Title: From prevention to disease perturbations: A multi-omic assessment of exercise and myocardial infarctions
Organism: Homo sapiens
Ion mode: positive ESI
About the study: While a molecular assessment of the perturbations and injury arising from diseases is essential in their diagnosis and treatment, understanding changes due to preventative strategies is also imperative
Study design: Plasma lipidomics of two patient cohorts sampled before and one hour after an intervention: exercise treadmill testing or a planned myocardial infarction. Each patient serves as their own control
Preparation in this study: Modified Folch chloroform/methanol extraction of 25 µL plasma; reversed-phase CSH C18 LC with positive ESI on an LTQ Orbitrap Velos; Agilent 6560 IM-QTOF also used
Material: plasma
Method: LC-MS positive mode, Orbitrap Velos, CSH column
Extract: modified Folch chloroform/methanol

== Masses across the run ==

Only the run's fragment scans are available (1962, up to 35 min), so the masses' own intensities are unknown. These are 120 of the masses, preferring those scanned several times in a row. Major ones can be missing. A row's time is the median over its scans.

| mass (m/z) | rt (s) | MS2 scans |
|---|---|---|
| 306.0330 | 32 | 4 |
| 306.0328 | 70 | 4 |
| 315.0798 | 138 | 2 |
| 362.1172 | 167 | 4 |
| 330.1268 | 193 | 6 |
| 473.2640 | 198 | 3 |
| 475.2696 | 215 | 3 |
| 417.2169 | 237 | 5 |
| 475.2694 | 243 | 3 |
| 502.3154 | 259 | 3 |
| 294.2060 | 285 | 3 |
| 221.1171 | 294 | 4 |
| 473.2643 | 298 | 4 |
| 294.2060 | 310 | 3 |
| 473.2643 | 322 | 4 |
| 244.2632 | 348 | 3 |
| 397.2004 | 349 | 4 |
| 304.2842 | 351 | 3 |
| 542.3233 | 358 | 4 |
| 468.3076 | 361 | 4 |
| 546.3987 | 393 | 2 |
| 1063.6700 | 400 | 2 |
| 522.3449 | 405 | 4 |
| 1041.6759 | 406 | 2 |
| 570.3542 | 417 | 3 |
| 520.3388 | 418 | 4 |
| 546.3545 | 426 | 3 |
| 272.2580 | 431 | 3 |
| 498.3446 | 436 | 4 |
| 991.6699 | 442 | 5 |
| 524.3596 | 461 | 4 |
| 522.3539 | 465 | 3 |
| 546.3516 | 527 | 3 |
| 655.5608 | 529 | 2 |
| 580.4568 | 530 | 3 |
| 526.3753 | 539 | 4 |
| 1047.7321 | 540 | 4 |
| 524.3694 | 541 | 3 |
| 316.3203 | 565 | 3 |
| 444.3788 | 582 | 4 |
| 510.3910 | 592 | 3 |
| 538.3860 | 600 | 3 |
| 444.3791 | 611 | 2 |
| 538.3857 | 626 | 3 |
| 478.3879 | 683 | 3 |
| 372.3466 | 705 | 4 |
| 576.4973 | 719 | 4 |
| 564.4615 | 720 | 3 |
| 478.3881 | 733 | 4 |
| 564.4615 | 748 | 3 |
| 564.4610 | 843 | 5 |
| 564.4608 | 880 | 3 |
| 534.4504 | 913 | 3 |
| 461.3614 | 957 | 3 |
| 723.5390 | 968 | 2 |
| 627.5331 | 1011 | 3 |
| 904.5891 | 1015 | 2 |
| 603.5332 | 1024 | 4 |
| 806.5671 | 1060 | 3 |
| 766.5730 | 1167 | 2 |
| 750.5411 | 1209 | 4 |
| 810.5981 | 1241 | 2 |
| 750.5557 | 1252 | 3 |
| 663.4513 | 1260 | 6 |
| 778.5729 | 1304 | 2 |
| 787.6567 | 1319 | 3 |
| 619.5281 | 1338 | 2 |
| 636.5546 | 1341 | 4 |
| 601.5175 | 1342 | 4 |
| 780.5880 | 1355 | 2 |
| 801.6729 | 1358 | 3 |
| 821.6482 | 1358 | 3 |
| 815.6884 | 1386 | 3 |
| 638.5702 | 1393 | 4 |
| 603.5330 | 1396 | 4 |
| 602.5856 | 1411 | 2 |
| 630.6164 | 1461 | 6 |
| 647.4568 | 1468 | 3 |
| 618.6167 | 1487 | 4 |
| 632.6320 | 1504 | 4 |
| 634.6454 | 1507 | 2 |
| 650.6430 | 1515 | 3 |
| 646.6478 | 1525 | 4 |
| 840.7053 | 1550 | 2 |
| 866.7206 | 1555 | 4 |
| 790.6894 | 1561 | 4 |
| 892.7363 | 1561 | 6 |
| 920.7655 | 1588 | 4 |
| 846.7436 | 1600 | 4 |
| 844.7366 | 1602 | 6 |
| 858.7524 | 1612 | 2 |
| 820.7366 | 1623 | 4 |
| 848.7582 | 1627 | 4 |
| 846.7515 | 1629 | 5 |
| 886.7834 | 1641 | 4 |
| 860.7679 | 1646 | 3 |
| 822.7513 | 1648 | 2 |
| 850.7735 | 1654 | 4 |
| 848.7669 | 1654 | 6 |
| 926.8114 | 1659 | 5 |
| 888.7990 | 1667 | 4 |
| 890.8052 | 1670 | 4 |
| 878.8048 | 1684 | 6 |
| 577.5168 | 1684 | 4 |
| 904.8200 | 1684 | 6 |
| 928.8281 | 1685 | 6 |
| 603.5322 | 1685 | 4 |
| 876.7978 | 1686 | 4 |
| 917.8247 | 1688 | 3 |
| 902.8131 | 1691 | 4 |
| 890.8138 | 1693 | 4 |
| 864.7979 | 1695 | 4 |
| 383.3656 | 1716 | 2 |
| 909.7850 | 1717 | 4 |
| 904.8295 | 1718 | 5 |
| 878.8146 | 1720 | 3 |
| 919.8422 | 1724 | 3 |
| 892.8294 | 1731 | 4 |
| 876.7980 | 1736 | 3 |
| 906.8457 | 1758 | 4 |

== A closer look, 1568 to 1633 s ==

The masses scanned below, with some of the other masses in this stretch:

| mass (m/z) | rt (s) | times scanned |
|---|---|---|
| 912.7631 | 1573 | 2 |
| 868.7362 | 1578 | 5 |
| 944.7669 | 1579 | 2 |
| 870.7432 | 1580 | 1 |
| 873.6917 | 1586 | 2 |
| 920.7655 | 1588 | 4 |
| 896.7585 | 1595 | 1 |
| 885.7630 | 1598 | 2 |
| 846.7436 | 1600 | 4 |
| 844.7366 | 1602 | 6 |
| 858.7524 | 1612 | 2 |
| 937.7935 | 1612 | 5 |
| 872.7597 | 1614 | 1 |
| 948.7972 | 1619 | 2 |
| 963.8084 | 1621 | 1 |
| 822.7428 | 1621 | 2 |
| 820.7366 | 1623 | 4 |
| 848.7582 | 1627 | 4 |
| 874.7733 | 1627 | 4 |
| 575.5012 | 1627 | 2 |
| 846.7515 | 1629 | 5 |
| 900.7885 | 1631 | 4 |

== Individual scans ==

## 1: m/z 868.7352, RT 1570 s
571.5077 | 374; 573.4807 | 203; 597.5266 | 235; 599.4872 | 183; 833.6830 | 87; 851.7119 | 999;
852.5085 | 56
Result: Ion C55H98NO6+, likely [M+NH4]+ of C55H94O6; structure open. Estimated probability 0.88. Class: Glycerolipids. This scan alone may not settle the call.
Peaks:
  571.5077 = C38H67O3+
  851.7119 = C55H95O6+

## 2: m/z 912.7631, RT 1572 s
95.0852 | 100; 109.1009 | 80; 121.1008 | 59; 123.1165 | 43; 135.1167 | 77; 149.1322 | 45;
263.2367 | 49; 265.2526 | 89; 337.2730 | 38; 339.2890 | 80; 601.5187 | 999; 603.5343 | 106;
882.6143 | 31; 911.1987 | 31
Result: Tentative composition C57H102NO7+.
Peaks:
  95.0852 = C7H11+
  109.1009 = C8H13+
  121.1008 = C9H13+
  123.1165 = C9H15+
  135.1167 = C10H15+
  149.1322 = C11H17+
  263.2367 = C18H31O+
  265.2526 = C18H33O+
  339.2890 = C21H39O3+
  601.5187 = C39H69O4+
  603.5343 = C39H71O4+

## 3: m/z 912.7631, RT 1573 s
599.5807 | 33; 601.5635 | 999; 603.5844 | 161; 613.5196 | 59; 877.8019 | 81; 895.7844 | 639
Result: Tentative composition C57H102NO7+. This scan alone may not settle the call. Estimated probability 0.83.
Peaks:
  603.5844 = C44H75+
  613.5196 = C40H69O4+

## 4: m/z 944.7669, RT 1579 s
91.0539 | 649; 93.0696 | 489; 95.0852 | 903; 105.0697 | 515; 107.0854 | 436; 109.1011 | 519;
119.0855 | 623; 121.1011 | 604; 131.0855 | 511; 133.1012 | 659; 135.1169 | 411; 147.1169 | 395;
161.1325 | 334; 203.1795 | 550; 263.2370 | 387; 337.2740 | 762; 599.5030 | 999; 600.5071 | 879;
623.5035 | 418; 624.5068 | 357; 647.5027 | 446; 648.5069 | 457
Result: Level 3: TG 58:10 | C61H98O6 | [M+NH4]+.
Peaks:
  91.0539 = C7H7+
  93.0696 = C7H9+
  95.0852 = C7H11+
  105.0697 = C8H9+
  107.0854 = C8H11+
  109.1011 = C8H13+
  119.0855 = C9H11+
  121.1011 = C9H13+
  131.0855 = C10H11+
  133.1012 = C10H13+
  135.1169 = C10H15+
  147.1169 = C11H15+
  161.1325 = C12H17+
  203.1795 = C15H23+
  263.2370 = C18H31O+
  337.2740 = C21H37O3+
  599.5030 = C39H67O4+
  623.5035 = C41H67O4+
  647.5027 = C43H67O4+

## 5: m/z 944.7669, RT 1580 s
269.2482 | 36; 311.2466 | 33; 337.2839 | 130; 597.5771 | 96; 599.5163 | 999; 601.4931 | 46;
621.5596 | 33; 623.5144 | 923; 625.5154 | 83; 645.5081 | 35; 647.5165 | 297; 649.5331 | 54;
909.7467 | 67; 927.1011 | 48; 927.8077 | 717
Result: Ion C61H102NO6+, likely [M+NH4]+ of C61H98O6; structure open.

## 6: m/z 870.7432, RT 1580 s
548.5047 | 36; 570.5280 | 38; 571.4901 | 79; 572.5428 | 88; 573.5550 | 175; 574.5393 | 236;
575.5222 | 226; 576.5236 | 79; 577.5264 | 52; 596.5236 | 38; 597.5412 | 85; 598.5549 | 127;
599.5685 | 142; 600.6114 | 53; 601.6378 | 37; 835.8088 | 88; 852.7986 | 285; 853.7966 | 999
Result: Composition C55H98NO6+; not identified further. The selected precursor is its M+2 isotope peak.

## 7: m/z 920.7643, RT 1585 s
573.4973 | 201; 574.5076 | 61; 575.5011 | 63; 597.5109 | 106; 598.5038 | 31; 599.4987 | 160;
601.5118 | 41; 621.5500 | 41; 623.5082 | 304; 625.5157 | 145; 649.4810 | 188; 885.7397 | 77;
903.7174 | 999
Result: Tentative composition C59H102NO6+.

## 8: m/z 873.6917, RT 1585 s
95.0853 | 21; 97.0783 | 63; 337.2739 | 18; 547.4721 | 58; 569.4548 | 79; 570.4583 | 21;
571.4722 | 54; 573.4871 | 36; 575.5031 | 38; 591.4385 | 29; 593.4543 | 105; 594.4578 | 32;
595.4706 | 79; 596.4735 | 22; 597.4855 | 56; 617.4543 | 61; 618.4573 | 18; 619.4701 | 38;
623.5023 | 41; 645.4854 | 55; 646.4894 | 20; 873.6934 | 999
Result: Tentative composition C55H94NaO6+.
Peaks:
  95.0853 = C7H11+
  337.2739 = C21H37O3+
  547.4721 = C35H63O4+
  571.4722 = C37H63O4+
  575.5031 = C37H67O4+
  617.4543 = C39H62NaO4+
  645.4854 = C41H66NaO4+
  873.6934 = C55H94NaO6+ precursor

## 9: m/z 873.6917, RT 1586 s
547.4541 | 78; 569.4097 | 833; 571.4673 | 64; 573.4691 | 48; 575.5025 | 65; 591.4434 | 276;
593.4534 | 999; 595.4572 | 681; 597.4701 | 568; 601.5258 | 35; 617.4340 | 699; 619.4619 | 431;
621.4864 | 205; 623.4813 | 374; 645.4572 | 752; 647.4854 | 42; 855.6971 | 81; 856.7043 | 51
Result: Composition C55H94NaO6+; not identified further. This scan alone may not settle the call.

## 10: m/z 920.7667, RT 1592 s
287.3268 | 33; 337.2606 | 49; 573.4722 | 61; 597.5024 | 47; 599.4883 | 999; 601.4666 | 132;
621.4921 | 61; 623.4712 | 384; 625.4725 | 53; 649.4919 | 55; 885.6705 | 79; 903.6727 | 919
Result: Tentative composition C59H102NO6+. This scan alone may not settle the call.

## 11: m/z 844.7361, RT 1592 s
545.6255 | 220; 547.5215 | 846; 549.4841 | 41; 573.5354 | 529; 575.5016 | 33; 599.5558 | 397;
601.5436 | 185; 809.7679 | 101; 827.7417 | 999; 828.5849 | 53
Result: Composition C53H98NO6+; not identified further. This scan alone may not settle the call.

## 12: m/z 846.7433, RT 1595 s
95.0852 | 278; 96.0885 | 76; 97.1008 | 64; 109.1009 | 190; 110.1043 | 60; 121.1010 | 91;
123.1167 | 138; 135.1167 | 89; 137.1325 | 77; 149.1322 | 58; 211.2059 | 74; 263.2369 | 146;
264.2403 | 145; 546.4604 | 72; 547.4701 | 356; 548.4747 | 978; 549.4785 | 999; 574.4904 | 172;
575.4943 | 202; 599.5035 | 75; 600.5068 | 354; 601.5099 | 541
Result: Composition C53H98NO6+; not identified further. The selected precursor is its M+2 isotope peak.

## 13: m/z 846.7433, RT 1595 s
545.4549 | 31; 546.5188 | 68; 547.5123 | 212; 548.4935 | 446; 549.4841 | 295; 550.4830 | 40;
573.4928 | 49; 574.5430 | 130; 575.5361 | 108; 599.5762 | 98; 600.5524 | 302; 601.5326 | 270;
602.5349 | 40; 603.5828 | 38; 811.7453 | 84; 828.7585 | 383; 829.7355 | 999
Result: Composition C53H98NO6+; not identified further. The selected precursor is its M+2 isotope peak.

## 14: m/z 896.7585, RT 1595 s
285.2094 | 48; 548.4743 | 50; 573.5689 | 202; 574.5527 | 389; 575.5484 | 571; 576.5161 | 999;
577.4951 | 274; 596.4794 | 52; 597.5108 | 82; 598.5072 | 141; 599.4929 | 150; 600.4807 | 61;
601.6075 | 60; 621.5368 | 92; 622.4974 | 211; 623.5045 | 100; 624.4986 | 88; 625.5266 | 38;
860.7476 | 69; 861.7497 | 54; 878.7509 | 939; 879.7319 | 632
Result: Tentative composition C57H100NO6+. The selected precursor is its M+2 isotope peak.

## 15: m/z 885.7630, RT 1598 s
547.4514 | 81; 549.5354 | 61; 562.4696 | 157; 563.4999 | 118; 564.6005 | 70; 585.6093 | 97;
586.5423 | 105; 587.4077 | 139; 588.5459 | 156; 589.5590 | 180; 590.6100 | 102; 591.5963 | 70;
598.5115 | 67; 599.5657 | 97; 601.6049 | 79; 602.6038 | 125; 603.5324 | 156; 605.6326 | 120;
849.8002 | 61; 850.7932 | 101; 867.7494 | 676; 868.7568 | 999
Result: Composition C55H101N2O6+; not identified further. Another ion of the same compound would help confirm this.

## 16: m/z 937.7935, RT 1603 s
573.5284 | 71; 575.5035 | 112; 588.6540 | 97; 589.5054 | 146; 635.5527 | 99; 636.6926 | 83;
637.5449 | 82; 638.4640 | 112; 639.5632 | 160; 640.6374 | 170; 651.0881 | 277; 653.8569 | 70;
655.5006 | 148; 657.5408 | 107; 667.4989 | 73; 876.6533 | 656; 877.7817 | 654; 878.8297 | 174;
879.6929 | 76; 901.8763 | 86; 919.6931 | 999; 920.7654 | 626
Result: Tentative composition C59H105N2O6+. Another ion of the same compound would help confirm this.

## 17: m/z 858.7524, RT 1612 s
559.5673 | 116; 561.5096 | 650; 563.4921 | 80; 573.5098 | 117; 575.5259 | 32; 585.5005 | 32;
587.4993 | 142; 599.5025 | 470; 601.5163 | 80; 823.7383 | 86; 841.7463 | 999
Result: Tentative composition C54H100NO6+. Estimated probability 0.77.
Peaks:
  561.5096 = C33H69O6+
  573.5098 = C34H69O6+
  599.5025 = C39H67O4+
  601.5163 = C39H69O4+

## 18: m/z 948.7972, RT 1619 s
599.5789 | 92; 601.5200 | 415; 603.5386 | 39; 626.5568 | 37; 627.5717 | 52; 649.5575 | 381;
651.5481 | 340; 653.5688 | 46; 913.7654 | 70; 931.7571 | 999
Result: Composition C61H106NO6+; not identified further.

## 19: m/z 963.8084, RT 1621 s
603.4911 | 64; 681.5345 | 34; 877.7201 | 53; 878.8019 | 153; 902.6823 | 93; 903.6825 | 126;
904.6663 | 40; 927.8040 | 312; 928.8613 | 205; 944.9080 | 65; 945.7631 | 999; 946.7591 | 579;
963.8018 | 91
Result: Tentative composition C61H107N2O6+. Another ion of the same compound would help confirm this. Some main peaks are unassigned, so the spectrum may be mixed.

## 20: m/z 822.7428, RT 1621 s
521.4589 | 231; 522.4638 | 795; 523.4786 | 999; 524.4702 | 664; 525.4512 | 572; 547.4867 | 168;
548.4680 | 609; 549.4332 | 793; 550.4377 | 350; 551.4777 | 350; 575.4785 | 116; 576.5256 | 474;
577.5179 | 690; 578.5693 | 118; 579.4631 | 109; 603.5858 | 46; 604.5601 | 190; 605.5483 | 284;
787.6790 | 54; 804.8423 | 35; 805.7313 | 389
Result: Tentative composition C51H98NO6+. The selected precursor is its M+2 isotope peak.

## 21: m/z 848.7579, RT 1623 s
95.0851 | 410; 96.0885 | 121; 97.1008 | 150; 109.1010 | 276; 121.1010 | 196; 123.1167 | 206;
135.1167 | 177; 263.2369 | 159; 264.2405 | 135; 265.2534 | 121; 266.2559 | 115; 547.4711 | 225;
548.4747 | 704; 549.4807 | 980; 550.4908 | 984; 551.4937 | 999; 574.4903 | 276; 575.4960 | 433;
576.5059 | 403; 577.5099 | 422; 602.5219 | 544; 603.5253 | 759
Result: Composition C53H100NO6+; not identified further. The selected precursor is its M+2 isotope peak.

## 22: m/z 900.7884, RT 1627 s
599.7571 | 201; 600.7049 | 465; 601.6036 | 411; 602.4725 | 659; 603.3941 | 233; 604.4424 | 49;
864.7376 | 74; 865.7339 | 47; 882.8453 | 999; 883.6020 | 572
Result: Tentative composition C57H104NO6+. The selected precursor is its M+2 isotope peak.

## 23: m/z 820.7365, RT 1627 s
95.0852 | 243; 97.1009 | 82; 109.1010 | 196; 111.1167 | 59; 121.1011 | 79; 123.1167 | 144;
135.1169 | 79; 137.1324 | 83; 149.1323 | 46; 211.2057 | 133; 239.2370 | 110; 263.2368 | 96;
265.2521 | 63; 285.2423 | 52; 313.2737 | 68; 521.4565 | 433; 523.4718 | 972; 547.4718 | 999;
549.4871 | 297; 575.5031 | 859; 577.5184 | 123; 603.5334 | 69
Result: triacylglycerol; TG 48:2; C51H94O6; [M+NH4]+.
Peaks:
  95.0852 = C7H11+
  97.1009 = C7H13+
  109.1010 = C8H13+
  111.1167 = C8H15+
  121.1011 = C9H13+
  123.1167 = C9H15+
  135.1169 = C10H15+
  137.1324 = C10H17+
  149.1323 = C11H17+
  211.2057 = C14H27O+
  239.2370 = C16H31O+
  263.2368 = C18H31O+
  265.2521 = C18H33O+
  285.2423 = C17H33O3+
  313.2737 = C19H37O3+
  521.4565 = C33H61O4+
  523.4718 = C33H63O4+
  547.4718 = C35H63O4+
  549.4871 = C35H65O4+
  575.5031 = C37H67O4+
  577.5184 = C37H69O4+
  603.5334 = C39H71O4+

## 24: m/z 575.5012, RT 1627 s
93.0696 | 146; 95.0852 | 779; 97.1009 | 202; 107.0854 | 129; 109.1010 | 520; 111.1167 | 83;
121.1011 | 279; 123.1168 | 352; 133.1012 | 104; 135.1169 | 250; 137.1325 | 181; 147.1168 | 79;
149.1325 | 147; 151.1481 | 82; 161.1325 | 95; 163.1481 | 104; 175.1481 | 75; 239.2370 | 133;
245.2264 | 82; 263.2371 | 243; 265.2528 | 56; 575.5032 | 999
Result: Composition C37H67O4+; not identified further. Estimated probability 0.99. Class: Glycerolipids.
Peaks:
  93.0696 = C7H9+
  95.0852 = C7H11+
  97.1009 = C7H13+
  107.0854 = C8H11+
  109.1010 = C8H13+
  111.1167 = C8H15+
  121.1011 = C9H13+
  123.1168 = C9H15+
  133.1012 = C10H13+
  135.1169 = C10H15+
  137.1325 = C10H17+
  147.1168 = C11H15+
  149.1325 = C11H17+
  151.1481 = C11H19+
  161.1325 = C12H17+
  163.1481 = C12H19+
  175.1481 = C13H19+
  239.2370 = C16H31O+
  245.2264 = C18H29+
  263.2371 = C18H31O+
  265.2528 = C18H33O+
  575.5032 = C37H67O4+ precursor

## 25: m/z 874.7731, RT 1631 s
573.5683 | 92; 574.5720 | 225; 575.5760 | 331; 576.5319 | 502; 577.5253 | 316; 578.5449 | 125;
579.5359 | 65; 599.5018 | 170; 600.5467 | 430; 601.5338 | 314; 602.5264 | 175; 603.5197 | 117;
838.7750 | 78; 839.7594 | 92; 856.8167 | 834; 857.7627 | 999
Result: Tentative composition C55H102NO6+. The selected precursor is its M+2 isotope peak.

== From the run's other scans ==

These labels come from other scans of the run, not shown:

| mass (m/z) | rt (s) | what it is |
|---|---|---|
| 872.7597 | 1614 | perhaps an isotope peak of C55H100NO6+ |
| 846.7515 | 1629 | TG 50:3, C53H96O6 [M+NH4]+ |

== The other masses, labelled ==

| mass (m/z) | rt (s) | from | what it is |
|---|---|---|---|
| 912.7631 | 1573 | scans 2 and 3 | tentatively C57H102NO7+ |
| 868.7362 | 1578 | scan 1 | probably C55H94O6 [M+NH4]+ |
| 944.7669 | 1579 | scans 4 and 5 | TG 58:10, C61H98O6 [M+NH4]+ |
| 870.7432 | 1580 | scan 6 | perhaps an isotope peak of C55H98NO6+ |
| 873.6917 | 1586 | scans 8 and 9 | tentatively C55H94NaO6+ |
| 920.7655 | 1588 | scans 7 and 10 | tentatively C59H102NO6+ |
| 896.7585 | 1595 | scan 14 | perhaps an isotope peak of C57H100NO6+ |
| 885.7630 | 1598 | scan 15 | probably C55H101N2O6+ |
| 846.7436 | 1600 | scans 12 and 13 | perhaps an isotope peak of C53H98NO6+ |
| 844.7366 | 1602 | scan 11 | probably C53H98NO6+ |
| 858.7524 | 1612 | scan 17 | tentatively C54H100NO6+ |
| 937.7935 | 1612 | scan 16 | tentatively C59H105N2O6+ |
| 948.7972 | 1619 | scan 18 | probably C61H106NO6+ |
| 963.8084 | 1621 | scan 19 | tentatively C61H107N2O6+ (the spectrum may be mixed) |
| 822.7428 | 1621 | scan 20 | perhaps an isotope peak of C51H98NO6+ |
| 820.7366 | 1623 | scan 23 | TG 48:2, C51H94O6 [M+NH4]+ |
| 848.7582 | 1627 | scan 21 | perhaps an isotope peak of C53H100NO6+ |
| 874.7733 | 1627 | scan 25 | perhaps an isotope peak of C55H102NO6+ |
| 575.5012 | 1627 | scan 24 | C37H67O4+ |
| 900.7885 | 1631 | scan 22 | perhaps an isotope peak of C57H104NO6+ |